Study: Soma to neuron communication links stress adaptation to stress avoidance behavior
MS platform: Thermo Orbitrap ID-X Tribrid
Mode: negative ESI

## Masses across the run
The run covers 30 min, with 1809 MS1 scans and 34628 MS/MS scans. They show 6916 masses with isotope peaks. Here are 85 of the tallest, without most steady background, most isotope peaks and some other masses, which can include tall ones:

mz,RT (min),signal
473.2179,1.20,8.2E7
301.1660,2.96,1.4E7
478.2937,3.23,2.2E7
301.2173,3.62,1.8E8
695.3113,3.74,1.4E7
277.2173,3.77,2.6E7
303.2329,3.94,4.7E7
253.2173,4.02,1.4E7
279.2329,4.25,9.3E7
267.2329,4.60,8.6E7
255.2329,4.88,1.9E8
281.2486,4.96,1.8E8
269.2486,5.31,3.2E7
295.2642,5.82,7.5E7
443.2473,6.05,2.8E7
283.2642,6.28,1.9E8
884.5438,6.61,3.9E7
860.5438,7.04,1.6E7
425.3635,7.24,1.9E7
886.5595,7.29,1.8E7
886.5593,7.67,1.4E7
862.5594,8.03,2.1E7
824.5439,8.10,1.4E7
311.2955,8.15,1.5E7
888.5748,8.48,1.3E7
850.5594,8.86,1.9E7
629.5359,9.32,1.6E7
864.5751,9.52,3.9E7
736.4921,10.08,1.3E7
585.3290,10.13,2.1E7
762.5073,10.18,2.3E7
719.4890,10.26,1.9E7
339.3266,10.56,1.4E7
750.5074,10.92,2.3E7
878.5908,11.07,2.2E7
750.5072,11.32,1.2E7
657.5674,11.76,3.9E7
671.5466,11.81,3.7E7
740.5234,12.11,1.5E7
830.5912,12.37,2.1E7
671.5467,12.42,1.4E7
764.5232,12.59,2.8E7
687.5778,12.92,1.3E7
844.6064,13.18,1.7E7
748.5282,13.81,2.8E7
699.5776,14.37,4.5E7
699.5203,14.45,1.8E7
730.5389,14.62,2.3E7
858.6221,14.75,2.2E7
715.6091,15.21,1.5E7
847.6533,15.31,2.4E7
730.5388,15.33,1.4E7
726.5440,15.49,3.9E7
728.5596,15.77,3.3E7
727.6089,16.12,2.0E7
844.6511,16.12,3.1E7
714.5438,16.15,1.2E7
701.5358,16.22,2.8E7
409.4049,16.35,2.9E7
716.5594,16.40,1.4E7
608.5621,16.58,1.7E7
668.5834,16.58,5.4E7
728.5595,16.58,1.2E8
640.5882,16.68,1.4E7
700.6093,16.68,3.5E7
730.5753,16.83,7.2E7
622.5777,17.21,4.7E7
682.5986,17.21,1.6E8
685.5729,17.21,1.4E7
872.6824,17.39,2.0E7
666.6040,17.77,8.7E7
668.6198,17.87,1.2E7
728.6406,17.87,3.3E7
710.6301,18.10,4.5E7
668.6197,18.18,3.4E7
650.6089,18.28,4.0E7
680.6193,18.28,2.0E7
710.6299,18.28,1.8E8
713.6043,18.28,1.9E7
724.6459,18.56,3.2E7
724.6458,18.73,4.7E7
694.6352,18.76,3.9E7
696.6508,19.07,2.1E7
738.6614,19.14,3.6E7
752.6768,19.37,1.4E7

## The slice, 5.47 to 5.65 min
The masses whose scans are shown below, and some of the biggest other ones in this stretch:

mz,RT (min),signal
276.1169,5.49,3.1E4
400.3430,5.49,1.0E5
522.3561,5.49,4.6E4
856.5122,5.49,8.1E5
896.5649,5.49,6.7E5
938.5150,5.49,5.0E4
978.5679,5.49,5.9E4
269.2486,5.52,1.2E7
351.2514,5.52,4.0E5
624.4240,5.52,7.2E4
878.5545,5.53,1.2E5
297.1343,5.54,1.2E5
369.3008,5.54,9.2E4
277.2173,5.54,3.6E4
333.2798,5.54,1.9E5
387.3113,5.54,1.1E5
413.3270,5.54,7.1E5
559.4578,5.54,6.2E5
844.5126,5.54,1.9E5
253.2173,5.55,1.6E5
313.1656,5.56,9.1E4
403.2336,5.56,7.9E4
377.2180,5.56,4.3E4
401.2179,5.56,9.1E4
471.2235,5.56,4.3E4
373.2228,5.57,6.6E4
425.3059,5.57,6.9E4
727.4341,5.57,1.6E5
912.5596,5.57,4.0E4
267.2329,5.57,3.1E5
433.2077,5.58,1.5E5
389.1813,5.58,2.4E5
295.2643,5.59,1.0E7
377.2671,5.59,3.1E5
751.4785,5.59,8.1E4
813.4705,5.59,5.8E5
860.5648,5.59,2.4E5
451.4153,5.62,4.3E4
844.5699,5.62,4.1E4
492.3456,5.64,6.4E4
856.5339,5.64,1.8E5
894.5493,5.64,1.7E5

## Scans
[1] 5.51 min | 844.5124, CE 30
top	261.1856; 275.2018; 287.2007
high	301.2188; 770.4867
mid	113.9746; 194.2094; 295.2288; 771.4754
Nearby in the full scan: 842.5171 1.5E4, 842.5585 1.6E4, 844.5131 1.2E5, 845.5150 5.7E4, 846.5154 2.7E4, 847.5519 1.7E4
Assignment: Ion formula probably C47H75NO10P-.
Peak assignments: 261.1856 C17H25O2- | 275.2018 C18H27O2- | 295.2288 C18H31O3-

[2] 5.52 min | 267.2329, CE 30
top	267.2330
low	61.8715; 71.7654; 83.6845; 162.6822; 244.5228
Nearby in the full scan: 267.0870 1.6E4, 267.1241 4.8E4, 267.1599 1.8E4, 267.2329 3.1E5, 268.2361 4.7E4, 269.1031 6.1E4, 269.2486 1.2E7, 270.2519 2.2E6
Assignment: Ion formula C17H31O2-; adduct and structure open. This scan alone may not settle the call.

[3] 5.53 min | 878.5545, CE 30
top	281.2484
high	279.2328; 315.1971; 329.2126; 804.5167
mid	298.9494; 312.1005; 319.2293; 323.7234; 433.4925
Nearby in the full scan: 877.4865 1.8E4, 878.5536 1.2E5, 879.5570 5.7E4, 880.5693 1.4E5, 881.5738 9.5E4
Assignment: Ion formula probably C48H81NO11P-. Class: Glycerophospholipids.
Peak assignments: 279.2328 C18H31O2- | 281.2484 C18H33O2- | 312.1005 C14H19NO5P- | 315.1971 C20H27O3- | 329.2126 C21H29O3- | 804.5167 C45H75NO9P- (C3H6O2 lost)

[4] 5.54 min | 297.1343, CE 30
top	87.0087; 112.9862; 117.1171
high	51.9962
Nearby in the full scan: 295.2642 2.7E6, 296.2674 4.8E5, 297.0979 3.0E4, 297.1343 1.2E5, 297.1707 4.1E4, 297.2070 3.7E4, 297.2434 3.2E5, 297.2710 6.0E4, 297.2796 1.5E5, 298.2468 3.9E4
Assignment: Ion formula probably C15H21O6-. This scan alone may not settle the call. The spectrum may be mixed.

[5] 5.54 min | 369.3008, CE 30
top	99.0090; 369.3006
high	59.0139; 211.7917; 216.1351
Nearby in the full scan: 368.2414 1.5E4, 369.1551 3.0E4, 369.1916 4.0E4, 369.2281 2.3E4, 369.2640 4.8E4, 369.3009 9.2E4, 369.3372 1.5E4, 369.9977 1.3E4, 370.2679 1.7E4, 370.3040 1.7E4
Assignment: Ion formula C22H41O4-; adduct and structure open.
Possible structures for C22H42O4 [M-H]- (probability): 4-octadecoxy-4-oxobutanoic acid, CCCCCCCCCCCCCCCCCCOC(=O)CCC(=O)O 0.26 | 4-(16-methylheptadecoxy)-4-oxobutanoic acid, CC(C)CCCCCCCCCCCCCCCOC(=O)CCC(=O)O 0.10 | 4-octadecan-9-yloxy-4-oxobutanoic acid, CCCCCCCCCC(CCCCCCCC)OC(=O)CCC(=O)O 0.06 | other 0.58
Peak assignments: 59.0139 C2H3O2- | 99.0090 C4H3O3- | 369.3006 C22H41O4- precursor

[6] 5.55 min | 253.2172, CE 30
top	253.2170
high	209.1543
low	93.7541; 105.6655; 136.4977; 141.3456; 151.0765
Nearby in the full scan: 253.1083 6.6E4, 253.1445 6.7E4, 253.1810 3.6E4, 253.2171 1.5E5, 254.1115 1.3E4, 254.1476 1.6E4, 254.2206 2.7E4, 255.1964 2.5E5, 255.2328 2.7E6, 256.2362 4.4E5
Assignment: Likely formula C16H30O2 ([M-H]-, ion C16H29O2-). The spectrum may be mixed.
Peak assignments: 209.1543 C13H21O2- (C3H8 lost) | 253.2170 C16H29O2- precursor

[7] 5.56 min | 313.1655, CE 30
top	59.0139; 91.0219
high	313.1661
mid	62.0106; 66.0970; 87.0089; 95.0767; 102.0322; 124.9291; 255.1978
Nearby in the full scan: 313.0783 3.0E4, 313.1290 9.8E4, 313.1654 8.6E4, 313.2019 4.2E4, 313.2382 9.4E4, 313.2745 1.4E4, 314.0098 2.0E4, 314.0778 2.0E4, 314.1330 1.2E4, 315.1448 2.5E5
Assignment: Ion formula probably C16H25O6-. This scan alone may not settle the call. The spectrum may be mixed.

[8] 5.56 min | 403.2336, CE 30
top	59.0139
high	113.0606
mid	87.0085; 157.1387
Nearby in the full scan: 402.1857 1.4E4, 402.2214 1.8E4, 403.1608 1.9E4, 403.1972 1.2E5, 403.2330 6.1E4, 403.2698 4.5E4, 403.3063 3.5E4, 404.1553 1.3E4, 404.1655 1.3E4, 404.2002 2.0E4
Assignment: Ion formula C20H35O8-; adduct and structure open.
Peak assignments: 59.0139 C2H3O2- | 87.0085 C3H3O3- | 113.0606 C6H9O2-

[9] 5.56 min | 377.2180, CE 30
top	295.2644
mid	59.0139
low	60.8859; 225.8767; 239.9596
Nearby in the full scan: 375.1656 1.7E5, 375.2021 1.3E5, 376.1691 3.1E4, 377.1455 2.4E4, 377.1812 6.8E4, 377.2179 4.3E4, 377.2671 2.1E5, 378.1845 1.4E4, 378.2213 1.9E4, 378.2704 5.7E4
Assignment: Ion formula probably C18H33O8-. This scan alone may not settle the call. Some main peaks are unassigned, so the spectrum may be mixed. The spectrum may be mixed.

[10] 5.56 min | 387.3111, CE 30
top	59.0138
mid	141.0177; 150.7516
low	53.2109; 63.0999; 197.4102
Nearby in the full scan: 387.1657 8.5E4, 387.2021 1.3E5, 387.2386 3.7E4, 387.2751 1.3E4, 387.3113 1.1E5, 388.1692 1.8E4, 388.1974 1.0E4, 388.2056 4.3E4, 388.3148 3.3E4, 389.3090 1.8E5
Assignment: Ion formula probably C22H43O5-. Another ion of the same compound would help confirm this. The spectrum may be mixed.
Peak assignments: 59.0138 C2H3O2-

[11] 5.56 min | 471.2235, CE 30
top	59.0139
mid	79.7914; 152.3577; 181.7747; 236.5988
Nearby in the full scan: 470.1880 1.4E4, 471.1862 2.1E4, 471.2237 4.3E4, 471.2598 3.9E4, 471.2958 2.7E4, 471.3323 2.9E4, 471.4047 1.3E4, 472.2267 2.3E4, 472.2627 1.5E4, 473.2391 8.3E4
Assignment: Ion formula probably C23H35O10-. Another ion of the same compound would help confirm this. Some main peaks are unassigned, so the spectrum may be mixed. The spectrum may be mixed.

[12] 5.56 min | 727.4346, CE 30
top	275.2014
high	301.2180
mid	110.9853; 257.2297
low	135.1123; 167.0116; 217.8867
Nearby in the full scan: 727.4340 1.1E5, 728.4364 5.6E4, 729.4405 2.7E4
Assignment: Likely formula C42H65O8P ([M-H]-, ion C42H64O8P-).
Peak assignments: 110.9853 CH4O4P- | 167.0116 C4H8O5P- | 275.2014 C18H27O2- | 301.2180 C20H29O2-

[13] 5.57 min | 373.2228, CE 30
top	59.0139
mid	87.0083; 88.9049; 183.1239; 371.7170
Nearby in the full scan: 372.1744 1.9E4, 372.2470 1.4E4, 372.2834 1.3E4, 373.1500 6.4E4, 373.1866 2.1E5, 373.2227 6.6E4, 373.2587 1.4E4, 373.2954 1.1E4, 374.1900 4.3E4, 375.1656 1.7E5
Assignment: Ion formula probably C19H33O7-. The spectrum may be mixed.
Peak assignments: 59.0139 C2H3O2- | 87.0083 C3H3O3-

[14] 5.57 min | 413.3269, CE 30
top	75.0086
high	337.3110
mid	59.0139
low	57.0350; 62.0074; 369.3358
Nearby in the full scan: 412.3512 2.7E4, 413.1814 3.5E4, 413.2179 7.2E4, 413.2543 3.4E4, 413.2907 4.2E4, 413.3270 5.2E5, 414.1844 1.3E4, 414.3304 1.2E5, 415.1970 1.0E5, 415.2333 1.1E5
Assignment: Ion formula probably C24H45O5-.
Peak assignments: 57.0350 C3H5O- | 59.0139 C2H3O2- | 75.0086 C2H3O3- | 337.3110 C22H41O2- (C2H4O3 lost)

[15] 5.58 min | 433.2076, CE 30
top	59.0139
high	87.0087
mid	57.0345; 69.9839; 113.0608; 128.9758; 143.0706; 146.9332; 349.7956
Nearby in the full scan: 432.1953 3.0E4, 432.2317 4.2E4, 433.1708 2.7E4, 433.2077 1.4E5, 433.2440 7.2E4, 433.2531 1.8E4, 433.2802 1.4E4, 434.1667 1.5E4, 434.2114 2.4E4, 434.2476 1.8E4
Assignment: Ion formula probably C20H33O10-. The spectrum may be mixed.
Peak assignments: 57.0345 C3H5O- | 59.0139 C2H3O2- | 87.0087 C3H3O3- | 113.0608 C6H9O2- | 143.0706 C7H11O3-

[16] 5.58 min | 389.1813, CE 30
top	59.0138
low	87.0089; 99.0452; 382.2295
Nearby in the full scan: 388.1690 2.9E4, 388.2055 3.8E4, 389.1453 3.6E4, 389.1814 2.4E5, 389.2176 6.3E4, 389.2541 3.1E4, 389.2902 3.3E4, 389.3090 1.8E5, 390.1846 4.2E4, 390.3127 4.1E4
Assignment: Ion formula C18H29O9-; adduct and structure open.
Peak assignments: 59.0138 C2H3O2- | 87.0089 C3H3O3- | 99.0452 C5H7O2-

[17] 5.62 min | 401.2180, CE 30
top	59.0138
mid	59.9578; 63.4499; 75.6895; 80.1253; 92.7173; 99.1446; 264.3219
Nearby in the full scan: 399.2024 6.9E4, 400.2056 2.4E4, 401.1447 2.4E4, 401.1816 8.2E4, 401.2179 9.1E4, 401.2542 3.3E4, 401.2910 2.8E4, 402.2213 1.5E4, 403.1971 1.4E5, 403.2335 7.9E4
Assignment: Ion formula probably C20H33O8-. Some main peaks are unassigned, so the spectrum may be mixed. The spectrum may be mixed.

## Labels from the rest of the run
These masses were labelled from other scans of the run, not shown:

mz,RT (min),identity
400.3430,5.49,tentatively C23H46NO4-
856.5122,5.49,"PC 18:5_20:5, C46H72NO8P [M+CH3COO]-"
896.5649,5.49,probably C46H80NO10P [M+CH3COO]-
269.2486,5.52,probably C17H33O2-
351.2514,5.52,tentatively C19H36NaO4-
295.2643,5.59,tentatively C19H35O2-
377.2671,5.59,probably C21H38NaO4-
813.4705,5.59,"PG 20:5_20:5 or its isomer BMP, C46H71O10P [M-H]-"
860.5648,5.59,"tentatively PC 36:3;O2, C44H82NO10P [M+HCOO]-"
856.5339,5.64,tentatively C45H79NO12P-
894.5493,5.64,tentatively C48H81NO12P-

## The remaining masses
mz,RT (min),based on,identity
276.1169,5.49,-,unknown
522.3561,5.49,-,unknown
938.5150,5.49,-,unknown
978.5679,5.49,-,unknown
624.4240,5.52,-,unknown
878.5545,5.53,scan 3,tentatively C48H81NO11P-
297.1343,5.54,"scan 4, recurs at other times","tentatively C15H21O6- (the spectrum may be mixed) (perhaps background, or a peak's tail)"
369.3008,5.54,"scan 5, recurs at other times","C22H41O4- (perhaps background, or a peak's tail)"
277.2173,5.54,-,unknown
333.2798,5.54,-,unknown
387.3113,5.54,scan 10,tentatively C22H43O5- (the spectrum may be mixed)
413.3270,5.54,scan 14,tentatively C24H45O5-
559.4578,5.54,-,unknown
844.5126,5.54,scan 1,tentatively C47H75NO10P-
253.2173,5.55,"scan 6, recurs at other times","probably C16H30O2 [M-H]- (the spectrum may be mixed) (perhaps background, or a peak's tail)"
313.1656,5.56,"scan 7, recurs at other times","tentatively C16H25O6- (the spectrum may be mixed) (perhaps background, or a peak's tail)"
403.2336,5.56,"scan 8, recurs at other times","C20H35O8- (perhaps background, or a peak's tail)"
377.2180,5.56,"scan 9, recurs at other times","tentatively C18H33O8- (the spectrum may be mixed) (perhaps background, or a peak's tail)"
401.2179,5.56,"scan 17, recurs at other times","tentatively C20H33O8- (the spectrum may be mixed) (perhaps background, or a peak's tail)"
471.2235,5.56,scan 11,tentatively C23H35O10- (the spectrum may be mixed)
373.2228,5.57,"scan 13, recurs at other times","tentatively C19H33O7- (the spectrum may be mixed) (perhaps background, or a peak's tail)"
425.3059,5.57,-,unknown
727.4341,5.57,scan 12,probably C42H65O8P [M-H]-
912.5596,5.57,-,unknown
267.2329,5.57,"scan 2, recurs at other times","probably C17H31O2- (perhaps background, or a peak's tail)"
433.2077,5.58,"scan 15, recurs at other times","tentatively C20H33O10- (the spectrum may be mixed) (perhaps background, or a peak's tail)"
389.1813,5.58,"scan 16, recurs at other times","C18H29O9- (perhaps background, or a peak's tail)"
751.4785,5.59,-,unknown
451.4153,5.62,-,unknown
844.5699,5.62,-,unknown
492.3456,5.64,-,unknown